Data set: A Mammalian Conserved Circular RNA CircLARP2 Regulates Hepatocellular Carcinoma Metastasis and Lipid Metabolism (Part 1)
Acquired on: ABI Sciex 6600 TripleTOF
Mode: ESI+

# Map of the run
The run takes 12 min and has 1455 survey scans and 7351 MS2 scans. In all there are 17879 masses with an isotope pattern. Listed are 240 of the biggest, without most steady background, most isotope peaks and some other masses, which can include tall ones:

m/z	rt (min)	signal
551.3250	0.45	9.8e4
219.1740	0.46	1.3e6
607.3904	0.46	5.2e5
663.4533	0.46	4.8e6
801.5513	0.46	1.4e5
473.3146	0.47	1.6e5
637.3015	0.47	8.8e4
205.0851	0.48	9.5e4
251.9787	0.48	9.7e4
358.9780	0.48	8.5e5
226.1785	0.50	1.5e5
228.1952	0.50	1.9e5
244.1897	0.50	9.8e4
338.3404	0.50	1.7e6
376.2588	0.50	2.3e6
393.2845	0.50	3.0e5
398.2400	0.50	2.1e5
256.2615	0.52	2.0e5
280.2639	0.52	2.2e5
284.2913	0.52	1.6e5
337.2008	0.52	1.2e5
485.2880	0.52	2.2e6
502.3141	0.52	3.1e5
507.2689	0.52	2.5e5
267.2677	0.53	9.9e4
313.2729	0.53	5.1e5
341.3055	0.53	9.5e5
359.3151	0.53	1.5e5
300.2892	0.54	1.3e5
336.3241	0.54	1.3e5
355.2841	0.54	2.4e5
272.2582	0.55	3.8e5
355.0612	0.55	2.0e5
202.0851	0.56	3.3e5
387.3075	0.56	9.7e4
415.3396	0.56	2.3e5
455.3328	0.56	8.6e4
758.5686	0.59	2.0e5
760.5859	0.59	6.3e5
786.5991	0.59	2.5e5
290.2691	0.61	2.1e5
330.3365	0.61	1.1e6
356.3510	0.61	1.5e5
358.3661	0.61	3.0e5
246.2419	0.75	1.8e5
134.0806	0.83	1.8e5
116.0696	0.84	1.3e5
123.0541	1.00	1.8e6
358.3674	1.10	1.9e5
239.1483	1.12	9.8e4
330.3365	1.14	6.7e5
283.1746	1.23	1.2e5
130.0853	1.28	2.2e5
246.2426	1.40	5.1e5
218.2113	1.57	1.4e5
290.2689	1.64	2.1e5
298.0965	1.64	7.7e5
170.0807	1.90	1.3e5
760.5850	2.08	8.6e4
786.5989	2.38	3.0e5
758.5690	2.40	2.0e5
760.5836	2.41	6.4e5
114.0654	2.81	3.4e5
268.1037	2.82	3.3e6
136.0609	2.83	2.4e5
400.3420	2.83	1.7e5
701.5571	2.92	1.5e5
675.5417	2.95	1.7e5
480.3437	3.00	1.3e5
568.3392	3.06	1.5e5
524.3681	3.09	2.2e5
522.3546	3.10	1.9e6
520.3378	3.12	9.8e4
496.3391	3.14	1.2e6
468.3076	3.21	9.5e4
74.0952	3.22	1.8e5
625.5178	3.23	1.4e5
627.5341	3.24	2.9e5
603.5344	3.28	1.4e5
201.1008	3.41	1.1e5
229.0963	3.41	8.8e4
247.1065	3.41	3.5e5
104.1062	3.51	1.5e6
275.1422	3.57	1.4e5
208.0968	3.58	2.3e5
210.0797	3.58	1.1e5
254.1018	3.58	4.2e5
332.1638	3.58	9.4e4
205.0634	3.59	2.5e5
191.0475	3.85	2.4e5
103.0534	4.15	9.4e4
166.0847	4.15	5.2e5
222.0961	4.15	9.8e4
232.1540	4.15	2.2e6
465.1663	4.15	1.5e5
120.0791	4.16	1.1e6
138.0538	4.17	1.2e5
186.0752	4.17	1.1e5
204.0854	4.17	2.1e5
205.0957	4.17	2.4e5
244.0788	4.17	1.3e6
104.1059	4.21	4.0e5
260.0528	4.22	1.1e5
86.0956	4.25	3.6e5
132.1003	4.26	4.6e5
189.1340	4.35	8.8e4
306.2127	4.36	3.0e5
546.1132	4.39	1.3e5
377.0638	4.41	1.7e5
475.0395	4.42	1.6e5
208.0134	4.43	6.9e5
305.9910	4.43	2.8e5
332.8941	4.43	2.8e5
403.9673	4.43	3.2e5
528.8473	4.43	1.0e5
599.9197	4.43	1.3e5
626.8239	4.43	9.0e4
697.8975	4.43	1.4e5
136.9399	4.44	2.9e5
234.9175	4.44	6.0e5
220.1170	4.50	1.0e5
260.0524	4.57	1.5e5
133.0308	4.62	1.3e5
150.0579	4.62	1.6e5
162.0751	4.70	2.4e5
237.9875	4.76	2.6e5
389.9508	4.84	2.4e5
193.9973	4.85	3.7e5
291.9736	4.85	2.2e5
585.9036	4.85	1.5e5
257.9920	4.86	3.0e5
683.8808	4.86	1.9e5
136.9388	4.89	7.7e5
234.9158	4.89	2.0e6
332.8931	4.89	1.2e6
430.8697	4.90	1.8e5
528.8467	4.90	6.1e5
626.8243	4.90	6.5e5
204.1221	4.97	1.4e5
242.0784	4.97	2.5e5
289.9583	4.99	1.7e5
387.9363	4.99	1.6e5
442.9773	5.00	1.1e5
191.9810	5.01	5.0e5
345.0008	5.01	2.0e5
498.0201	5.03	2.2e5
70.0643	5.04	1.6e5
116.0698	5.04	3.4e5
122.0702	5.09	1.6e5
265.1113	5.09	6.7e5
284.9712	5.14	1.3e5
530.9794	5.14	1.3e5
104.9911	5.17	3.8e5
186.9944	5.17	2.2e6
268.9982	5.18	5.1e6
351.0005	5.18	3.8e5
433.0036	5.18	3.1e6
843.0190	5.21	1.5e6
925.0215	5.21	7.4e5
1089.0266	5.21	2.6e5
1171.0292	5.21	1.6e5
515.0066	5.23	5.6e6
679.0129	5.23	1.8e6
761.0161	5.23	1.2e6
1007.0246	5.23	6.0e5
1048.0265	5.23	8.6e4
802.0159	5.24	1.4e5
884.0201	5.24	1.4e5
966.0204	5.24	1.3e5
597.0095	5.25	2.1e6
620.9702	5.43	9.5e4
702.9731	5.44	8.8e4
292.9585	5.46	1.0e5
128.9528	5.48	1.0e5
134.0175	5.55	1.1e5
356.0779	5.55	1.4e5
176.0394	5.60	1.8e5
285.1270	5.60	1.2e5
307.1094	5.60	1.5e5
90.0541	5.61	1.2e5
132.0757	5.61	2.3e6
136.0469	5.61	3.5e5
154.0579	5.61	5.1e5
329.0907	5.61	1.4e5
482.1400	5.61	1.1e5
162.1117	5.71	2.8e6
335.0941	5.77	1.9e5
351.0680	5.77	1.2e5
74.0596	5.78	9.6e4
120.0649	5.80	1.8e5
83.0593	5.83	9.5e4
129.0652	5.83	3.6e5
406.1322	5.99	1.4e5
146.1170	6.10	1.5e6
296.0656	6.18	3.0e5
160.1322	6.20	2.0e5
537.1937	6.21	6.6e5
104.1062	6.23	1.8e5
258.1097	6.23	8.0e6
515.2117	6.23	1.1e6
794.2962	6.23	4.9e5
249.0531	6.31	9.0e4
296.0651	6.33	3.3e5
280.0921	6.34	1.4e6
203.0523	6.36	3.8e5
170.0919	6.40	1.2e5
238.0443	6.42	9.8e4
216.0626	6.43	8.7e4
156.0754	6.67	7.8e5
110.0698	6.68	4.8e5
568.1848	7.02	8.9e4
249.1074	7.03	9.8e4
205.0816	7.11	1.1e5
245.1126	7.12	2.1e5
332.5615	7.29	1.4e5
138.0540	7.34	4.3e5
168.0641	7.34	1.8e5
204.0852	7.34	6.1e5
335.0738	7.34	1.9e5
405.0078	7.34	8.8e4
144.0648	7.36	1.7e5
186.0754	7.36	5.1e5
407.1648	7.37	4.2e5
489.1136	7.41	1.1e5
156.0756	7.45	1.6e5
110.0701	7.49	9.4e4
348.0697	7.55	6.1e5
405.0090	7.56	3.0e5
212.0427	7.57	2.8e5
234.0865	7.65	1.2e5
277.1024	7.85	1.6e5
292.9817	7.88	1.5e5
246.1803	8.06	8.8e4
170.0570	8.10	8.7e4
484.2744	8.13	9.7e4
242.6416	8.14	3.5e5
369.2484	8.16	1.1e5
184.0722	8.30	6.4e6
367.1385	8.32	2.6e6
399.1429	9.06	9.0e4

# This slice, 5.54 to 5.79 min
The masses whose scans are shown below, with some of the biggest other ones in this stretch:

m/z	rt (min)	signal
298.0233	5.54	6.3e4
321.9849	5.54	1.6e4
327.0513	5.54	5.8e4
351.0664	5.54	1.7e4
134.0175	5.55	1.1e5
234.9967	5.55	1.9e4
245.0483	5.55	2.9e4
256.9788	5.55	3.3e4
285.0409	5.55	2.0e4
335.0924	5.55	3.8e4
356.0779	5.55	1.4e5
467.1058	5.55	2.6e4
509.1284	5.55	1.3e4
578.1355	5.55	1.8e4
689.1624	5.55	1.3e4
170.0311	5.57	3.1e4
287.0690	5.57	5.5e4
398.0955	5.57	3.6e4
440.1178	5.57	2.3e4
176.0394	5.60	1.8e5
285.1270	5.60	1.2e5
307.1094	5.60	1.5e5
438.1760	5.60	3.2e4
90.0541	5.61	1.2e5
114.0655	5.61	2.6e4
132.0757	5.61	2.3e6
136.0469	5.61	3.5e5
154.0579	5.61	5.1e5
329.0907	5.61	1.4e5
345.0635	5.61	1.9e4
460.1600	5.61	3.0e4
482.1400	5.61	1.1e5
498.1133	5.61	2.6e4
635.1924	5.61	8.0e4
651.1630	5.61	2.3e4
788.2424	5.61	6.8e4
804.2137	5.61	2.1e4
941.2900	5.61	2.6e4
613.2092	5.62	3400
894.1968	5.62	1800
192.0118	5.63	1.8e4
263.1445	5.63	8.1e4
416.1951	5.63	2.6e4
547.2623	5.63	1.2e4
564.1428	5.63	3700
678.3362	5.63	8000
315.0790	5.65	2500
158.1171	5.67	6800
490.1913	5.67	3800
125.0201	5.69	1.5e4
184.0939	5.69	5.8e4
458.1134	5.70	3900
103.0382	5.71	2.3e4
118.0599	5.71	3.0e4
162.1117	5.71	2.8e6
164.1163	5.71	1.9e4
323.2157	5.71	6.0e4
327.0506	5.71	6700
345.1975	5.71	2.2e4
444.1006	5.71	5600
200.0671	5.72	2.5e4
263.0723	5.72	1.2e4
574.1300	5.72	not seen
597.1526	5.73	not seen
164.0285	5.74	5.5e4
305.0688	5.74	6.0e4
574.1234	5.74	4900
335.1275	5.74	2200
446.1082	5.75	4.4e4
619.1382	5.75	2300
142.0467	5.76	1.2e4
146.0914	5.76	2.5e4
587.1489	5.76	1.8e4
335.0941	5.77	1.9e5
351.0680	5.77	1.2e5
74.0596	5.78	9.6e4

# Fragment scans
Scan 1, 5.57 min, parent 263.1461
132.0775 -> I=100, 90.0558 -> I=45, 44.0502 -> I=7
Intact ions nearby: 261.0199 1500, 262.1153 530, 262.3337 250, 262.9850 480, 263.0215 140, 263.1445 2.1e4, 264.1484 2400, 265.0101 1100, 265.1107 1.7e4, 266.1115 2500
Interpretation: Ion formula C8H19N6O4+; adduct and structure open. Estimated probability 1.00. Class: Carboxylic acids and derivatives.
Peak assignments:
  44.0502 C2H6N+
  90.0558 C3H8NO2+

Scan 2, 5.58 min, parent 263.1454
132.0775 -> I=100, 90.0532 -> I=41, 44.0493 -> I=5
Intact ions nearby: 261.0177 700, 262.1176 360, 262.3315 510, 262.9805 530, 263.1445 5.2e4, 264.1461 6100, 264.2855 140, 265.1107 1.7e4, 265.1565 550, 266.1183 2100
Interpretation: Ion formula C8H19N6O4+; adduct and structure open. Estimated probability 0.99. Class: Carboxylic acids and derivatives.
Peak assignments:
  44.0493 C2H6N+

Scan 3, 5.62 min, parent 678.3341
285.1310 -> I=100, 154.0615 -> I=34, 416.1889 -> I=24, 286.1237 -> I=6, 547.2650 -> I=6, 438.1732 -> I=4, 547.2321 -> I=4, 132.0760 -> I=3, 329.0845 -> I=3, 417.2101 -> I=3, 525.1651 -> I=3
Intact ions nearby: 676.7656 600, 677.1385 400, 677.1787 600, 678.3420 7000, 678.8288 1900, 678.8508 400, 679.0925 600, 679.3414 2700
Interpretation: Tentative formulas, best first: C35H49N3NaO9+, score 0.08.

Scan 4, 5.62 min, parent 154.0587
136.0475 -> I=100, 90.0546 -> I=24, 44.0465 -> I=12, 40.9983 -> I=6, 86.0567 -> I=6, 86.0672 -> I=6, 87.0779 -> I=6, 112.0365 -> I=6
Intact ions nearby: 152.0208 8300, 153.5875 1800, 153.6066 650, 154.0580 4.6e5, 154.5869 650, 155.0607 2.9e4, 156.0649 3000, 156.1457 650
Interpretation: Likely Creatine, CN(CC(=O)O)C(=N)N (C4H9N3O2, [M+Na]+). Estimated probability 0.85. Class: Carboxylic acids and derivatives. This ion alone may not settle the call.
Peak assignments:
  40.9983 H2NaO+
  90.0546 C3H8NO2+ loss of CHN2Na
  112.0365 C3H7NNaO2+ loss of CH2N2
  136.0475 C4H7N3NaO+ loss of H2O

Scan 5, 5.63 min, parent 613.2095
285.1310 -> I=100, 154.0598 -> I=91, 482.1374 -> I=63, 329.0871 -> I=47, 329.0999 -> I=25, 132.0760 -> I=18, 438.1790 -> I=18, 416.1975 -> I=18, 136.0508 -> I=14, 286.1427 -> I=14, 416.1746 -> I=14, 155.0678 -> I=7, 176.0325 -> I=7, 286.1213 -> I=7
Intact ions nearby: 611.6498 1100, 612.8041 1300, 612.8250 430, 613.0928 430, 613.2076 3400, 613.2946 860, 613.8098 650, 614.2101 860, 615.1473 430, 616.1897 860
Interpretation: No annotation. The spectrum may be mixed.

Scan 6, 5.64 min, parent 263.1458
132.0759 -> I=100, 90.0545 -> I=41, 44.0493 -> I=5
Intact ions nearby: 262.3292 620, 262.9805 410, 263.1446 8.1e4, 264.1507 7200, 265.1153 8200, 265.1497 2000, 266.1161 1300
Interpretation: Elutes with scan 4, and together they fit one molecule, C4H9N3O2, as [M+Na]+ there and [2M+H]+ here. That would make the ion C8H19N6O4+.
Peak assignments:
  44.0493 C2H6N+
  90.0545 C3H8NO2+
  132.0759 C4H10N3O2+

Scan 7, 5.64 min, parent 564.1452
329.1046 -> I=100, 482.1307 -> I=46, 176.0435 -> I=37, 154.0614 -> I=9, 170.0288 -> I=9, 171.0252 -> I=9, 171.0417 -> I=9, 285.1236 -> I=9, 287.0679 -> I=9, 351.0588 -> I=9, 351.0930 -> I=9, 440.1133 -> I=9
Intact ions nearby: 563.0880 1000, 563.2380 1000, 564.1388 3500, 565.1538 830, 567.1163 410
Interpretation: Tentative formulas, best first: C27H27NNaO11+, score 0.14.

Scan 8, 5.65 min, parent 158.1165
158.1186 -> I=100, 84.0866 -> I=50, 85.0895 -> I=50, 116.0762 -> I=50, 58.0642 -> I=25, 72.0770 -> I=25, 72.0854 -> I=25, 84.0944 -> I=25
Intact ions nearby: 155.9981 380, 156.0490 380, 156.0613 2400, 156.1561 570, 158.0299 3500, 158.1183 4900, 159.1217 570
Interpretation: Best ion formula, uncertain: C8H16NO2+. A better scan would help confirm this.

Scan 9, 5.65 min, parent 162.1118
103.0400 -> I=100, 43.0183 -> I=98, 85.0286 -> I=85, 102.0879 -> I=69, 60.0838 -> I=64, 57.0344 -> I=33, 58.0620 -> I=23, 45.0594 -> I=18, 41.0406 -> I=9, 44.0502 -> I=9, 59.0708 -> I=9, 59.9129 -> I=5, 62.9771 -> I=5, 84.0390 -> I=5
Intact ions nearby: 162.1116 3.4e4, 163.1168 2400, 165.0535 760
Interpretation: Ion formula C7H16NO3+; adduct and structure open. Estimated probability 1.00. Class: Organonitrogen compounds.
Peak assignments:
  43.0183 C2H3O+
  44.0502 C2H6N+
  57.0344 C3H5O+
  85.0286 C4H5O2+
  103.0400 C4H7O3+ loss of C3H9N

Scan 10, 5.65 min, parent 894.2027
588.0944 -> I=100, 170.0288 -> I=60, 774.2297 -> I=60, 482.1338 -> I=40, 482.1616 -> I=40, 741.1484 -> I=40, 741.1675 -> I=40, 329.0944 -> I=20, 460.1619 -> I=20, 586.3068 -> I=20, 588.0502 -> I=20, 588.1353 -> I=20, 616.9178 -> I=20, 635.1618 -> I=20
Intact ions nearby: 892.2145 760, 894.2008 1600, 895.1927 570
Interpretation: Not annotated.

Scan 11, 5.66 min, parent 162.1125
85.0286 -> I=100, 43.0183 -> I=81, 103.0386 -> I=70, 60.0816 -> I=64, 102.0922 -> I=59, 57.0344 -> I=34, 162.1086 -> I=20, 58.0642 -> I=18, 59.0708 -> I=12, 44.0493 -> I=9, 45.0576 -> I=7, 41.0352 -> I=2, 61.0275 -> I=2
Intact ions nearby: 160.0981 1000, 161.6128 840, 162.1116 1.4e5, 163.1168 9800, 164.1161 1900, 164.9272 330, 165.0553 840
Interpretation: Ion formula C7H16NO3+; adduct and structure open. Estimated probability 1.00. Class: Organonitrogen compounds.
Peak assignments:
  43.0183 C2H3O+
  44.0493 C2H6N+
  57.0344 C3H5O+
  58.0642 C3H8N+
  60.0816 C3H10N+
  85.0286 C4H5O2+
  102.0922 C5H12NO+ loss of C2H4O2
  103.0386 C4H7O3+ loss of C3H9N

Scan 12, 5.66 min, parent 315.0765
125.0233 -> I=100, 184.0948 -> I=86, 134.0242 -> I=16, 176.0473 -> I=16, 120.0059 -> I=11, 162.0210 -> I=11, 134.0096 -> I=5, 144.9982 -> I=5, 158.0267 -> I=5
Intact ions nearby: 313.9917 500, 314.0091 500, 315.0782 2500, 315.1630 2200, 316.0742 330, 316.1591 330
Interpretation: Tentative formulas, best first: C11H15N4O5S+, score 0.17.

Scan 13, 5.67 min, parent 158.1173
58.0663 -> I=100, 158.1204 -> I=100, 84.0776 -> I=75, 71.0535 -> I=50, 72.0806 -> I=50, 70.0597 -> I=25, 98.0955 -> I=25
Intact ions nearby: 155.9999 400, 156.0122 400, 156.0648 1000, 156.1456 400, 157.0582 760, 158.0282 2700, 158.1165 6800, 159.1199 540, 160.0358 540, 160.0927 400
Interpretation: Ion formula C8H16NO2+; adduct and structure open. Estimated probability 0.94.
Peak assignments:
  58.0663 C3H8N+
  72.0806 C4H10N+ loss of C4H6O2
  98.0955 C6H12N+ loss of C2H4O2

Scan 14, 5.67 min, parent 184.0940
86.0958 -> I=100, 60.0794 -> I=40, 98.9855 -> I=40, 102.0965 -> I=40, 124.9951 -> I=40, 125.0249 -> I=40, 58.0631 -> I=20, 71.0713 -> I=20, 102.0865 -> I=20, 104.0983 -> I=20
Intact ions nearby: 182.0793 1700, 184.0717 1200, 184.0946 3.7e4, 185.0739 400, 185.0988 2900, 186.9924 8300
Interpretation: Elutes with scan 9, and together they fit one molecule, C7H15NO3, as [M+H]+ there and [M+Na]+ here. That would make the ion C7H15NNaO3+.

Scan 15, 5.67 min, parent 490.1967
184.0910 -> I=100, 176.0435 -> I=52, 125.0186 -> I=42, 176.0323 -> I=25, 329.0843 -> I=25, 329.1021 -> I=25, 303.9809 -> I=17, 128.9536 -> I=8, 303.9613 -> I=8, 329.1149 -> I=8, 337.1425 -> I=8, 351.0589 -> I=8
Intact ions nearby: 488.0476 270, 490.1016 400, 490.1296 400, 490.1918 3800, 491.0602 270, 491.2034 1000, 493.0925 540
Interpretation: Tentative formulas, best first: C27H28N3O6+, score 0.09.

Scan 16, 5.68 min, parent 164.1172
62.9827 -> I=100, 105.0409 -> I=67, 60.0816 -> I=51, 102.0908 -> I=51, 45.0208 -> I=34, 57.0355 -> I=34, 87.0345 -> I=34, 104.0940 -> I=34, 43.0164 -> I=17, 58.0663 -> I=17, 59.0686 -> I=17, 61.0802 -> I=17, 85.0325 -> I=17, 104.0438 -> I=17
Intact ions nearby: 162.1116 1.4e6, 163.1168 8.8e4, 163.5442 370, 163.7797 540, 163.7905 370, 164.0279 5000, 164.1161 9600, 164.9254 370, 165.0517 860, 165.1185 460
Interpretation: By mass alone: 60.0816 C3H10N+, 58.0663 C3H8N+. The spectrum may be mixed.

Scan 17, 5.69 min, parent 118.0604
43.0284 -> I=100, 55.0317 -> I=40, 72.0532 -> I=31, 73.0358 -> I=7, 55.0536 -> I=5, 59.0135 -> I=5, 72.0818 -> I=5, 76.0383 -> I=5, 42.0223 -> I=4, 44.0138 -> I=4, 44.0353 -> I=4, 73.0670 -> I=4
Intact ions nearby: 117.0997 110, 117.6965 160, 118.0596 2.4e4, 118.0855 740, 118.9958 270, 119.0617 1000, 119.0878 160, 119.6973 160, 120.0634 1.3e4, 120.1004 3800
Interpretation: Likely formula C3H7N3O2 ([M+H]+, ion C3H8N3O2+). Estimated probability 0.98. Class: Carboxylic acids and derivatives.
Peak assignments:
  59.0135 C2H3O2+ loss of CH5N3
  76.0383 C2H6NO2+ loss of CH2N2

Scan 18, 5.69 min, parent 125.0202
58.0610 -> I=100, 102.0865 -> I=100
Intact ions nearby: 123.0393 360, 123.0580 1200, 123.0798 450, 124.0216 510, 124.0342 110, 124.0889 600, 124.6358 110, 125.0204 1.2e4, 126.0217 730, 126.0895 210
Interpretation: Best ion formula, uncertain: C4H6NaO3+. This ion alone may not settle the call. Much of the strong signal is not assigned to this ion.

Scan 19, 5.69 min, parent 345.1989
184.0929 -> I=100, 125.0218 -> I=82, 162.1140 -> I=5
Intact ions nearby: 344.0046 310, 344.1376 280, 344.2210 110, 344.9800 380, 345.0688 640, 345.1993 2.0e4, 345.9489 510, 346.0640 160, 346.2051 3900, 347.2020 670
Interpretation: Comes out with scan 9, and together they fit one molecule, C7H15NO3, as [M+H]+ there and [2M+Na]+ here. So this ion is probably C14H30N2NaO6+.
Peak assignments:
  184.0929 C7H15NNaO3+

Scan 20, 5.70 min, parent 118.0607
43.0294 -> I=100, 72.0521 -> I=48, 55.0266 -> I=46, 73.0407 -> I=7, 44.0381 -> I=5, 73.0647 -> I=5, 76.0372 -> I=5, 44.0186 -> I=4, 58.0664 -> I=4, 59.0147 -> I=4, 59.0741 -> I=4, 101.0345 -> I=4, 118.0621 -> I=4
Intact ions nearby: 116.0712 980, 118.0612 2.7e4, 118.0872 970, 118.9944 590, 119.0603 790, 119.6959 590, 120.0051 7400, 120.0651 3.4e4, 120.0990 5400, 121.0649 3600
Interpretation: Ion formula C3H8N3O2+; adduct and structure open. Estimated probability 0.98. Class: Carboxylic acids and derivatives. A better scan would help confirm this.
Peak assignments:
  73.0407 C2H5N2O+ loss of CH3NO
  118.0621 C3H8N3O2+ (precursor)

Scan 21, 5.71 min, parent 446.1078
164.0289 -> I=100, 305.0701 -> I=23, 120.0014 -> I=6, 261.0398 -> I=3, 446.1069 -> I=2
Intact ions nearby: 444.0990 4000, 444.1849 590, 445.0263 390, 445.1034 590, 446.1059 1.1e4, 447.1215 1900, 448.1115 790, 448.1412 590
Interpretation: Tentative formulas, best first: C18H24NO10S+, score 0.13.

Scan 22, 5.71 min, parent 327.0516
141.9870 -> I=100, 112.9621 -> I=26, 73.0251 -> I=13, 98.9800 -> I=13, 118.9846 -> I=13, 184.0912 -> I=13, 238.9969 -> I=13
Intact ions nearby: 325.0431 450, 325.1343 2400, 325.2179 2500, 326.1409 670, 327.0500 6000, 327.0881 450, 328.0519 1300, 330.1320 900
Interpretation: Likely inorganic or metal-containing ion. Estimated probability 0.65.

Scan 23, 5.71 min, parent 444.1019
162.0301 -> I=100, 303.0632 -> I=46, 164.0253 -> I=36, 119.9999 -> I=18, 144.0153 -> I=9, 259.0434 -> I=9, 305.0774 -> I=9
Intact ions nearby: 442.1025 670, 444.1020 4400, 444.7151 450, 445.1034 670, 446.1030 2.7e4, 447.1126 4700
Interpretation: Tentative formulas, best first: C13H23N3O12P+, score 0.11.

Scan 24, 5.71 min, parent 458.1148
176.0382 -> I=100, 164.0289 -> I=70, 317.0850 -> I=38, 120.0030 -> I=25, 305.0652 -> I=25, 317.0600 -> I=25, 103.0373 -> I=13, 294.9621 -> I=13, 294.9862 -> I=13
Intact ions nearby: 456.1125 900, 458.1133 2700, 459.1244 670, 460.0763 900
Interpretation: By mass alone: 103.0373 C4H7O3+.

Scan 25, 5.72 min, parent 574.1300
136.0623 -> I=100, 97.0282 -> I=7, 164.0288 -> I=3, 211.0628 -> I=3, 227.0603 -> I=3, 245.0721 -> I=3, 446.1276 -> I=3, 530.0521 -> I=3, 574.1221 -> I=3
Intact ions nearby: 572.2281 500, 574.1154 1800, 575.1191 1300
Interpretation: Likely formula C19H24N7O12P ([M+H]+, ion C19H25N7O12P+). Estimated probability 0.98.
Peak assignments:
  97.0282 C5H5O2+
  574.1221 C19H25N7O12P+ (precursor)
Structure candidates for C19H24N7O12P [M+H]+, most likely first:
  Nc1ncnc2c1ncn2C1OC(CO)C(OP(=O)(O)OCC2OC(n3ccc(=O)[nH]c3=O)C(O)C2O)C1O: 0.25
  Uridylyladenosine, Nc1ncnc2c1ncn2C1OC(COP(=O)(O)OC2C(CO)OC(n3ccc(=O)[nH]c3=O)C2O)C(O)C1O: 0.17
  none of these: 0.58

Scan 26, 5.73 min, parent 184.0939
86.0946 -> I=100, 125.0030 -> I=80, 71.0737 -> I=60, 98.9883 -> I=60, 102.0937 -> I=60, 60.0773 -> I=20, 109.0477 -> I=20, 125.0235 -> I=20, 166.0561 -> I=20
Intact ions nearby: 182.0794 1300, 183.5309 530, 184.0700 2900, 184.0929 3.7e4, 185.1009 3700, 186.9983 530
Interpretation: Comes out with scan 9, and together they fit one molecule, C7H15NO3, as [M+H]+ there and [M+Na]+ here. So this ion is probably C7H15NNaO3+.

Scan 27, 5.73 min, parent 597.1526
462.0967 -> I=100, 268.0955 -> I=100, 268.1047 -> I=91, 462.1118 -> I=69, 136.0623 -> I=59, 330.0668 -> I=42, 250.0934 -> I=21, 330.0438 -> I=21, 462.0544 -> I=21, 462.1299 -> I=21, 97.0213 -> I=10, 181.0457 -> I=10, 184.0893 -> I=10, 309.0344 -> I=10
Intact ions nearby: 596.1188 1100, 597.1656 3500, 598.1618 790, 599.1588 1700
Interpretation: Likely formula C20H25N10O10P ([M+H]+, ion C20H26N10O10P+). Estimated probability 0.92. Class: Purine nucleotides. A better scan would help confirm this.
Structure candidates for C20H25N10O10P [M+H]+, most likely first:
  Nc1ncnc2c1ncn2C1OC(COP(=O)(O)OC2C(CO)OC(n3cnc4c(N)ncnc43)C2O)C(O)C1O: 0.42
  Nc1ncnc2c1ncn2C1OC(COP(=O)(O)OC2C(O)C(CO)OC2n2cnc3c(N)ncnc32)C(O)C1O: 0.16
  Nc1ncnc2c1ncn2C1OC(COP(=O)(O)OCC2OC(n3cnc4c(N)ncnc43)C(O)C2O)C(O)C1O: 0.03
  Nc1ncnc2c1ncn2C1OC(CO)C(OP(=O)(O)OC2C(CO)OC(n3cnc4c(N)ncnc43)C2O)C1O: 0.03
  none of these: 0.36

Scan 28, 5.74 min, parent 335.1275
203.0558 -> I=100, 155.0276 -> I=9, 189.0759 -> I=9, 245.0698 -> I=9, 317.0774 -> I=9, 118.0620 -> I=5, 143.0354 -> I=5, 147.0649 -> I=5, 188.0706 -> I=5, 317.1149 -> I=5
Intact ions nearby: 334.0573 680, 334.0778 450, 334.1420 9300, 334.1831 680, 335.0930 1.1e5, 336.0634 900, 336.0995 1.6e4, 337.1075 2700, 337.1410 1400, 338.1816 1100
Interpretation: Tentative formulas, best first: C13H23N2O6S+, score 0.28.

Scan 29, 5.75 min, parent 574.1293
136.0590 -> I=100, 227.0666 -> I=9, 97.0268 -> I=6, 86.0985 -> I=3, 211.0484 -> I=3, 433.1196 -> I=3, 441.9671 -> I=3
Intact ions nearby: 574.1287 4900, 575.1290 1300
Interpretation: Likely formula C19H24N7O12P ([M+H]+, ion C19H25N7O12P+). Estimated probability 0.98.
Structure candidates for C19H24N7O12P [M+H]+, most likely first:
  Nc1ncnc2c1ncn2C1OC(CO)C(OP(=O)(O)OCC2OC(n3ccc(=O)[nH]c3=O)C(O)C2O)C1O: 0.25
  Uridylyladenosine, Nc1ncnc2c1ncn2C1OC(COP(=O)(O)OC2C(CO)OC(n3ccc(=O)[nH]c3=O)C2O)C(O)C1O: 0.17
  none of these: 0.58

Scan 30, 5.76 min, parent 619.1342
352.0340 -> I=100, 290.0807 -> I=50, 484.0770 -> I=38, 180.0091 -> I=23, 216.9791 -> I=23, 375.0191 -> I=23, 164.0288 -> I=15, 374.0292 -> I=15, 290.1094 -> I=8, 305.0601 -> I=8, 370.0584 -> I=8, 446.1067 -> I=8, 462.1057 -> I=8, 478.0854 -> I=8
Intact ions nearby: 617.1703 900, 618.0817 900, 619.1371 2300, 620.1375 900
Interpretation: Likely formula C20H25N10O10P ([M+Na]+, ion C20H25N10NaO10P+). Estimated probability 0.91. Class: Purine nucleotides. This ion alone may not settle the call.

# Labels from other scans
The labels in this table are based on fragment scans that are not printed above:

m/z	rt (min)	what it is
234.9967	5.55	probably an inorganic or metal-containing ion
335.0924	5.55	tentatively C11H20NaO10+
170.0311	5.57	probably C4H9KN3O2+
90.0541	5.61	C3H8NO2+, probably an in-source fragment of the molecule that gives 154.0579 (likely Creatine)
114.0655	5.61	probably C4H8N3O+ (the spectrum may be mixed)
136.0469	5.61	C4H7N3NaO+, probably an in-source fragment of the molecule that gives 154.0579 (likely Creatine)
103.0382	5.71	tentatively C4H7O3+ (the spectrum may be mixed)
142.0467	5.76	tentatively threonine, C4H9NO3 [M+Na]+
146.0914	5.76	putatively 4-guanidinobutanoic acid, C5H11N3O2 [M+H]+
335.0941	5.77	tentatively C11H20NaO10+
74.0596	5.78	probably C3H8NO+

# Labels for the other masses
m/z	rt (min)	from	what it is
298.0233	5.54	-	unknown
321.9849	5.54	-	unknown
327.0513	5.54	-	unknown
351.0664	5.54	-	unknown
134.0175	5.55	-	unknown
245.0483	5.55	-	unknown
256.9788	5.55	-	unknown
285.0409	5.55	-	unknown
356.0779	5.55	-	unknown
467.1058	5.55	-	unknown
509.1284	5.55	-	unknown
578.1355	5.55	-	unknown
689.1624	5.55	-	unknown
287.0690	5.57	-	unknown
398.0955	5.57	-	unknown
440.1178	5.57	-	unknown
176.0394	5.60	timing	probably [M+2Na-H]+ of the molecule that gives 154.0579 (likely Creatine)
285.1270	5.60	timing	probably [2M+Na]+ of the molecule that gives 154.0579 (likely Creatine)
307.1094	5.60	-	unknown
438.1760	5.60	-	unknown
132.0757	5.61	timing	probably [M+H]+ of the molecule that gives 154.0579 (likely Creatine)
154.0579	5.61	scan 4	likely Creatine, C4H9N3O2 [M+Na]+
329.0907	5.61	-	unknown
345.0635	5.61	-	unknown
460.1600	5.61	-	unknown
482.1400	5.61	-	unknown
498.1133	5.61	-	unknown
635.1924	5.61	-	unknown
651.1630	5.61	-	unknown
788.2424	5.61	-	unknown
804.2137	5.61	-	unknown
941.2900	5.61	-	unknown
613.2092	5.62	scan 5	unknown
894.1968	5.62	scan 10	unknown
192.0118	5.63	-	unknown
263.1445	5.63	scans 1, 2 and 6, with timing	probably [2M+H]+ of the molecule that gives 154.0579 (likely Creatine)
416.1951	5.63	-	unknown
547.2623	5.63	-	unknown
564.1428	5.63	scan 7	unknown
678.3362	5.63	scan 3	unknown
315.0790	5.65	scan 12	unknown
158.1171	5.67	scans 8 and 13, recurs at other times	tentatively C8H16NO2+ (perhaps background, or a peak's tail)
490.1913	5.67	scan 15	unknown
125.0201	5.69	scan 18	tentatively C4H6NaO3+ (the spectrum may be mixed)
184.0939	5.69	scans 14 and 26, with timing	probably [M+Na]+ of the molecule that gives 162.1117 (C7H15NO3)
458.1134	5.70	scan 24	unknown
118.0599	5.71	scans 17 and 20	probably C3H7N3O2 [M+H]+
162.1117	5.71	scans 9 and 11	C7H16NO3+, which with 184.0939, 200.0671, 323.2157 and 345.1975 fits [M+H]+ of C7H15NO3
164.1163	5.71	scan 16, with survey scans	probably an isotope peak of 162.1117
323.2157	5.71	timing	probably [2M+H]+ of the molecule that gives 162.1117 (C7H15NO3)
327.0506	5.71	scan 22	probably an inorganic or metal-containing ion
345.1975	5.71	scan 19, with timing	probably [2M+Na]+ of the molecule that gives 162.1117 (C7H15NO3)
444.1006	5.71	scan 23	unknown
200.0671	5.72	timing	probably [M+K]+ of the molecule that gives 162.1117 (C7H15NO3)
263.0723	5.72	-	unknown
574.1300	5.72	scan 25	probably C19H24N7O12P [M+H]+ (not in the survey scan, so doubtful)
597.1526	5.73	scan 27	probably C20H25N10O10P [M+H]+ (not in the survey scan, so doubtful)
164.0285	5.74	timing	probably [M+2Na-H]+ of the molecule that gives 142.0467 (tentatively threonine)
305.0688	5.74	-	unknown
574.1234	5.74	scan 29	probably C19H24N7O12P [M+H]+
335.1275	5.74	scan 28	unknown
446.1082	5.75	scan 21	unknown
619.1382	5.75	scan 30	probably C20H25N10O10P [M+Na]+
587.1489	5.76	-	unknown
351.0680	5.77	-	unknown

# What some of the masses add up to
- At 5.61 min, 7 masses probably come from one molecule, likely Creatine (C4H9N3O2): 154.0579 [M+Na]+, 132.0757 [M+H]+, 176.0394 [M+2Na-H]+, 263.1445 [2M+H]+, 285.1270 [2M+Na]+, 90.0541 fragment and 136.0469 fragment.
- At 5.71 min, 5 masses probably come from one molecule, C7H15NO3: 162.1117 [M+H]+, 184.0939 [M+Na]+, 200.0671 [M+K]+, 323.2157 [2M+H]+ and 345.1975 [2M+Na]+.
- At 5.76 min, 2 masses probably come from one molecule, tentatively threonine (C4H9NO3): 142.0467 [M+Na]+ and 164.0285 [M+2Na-H]+.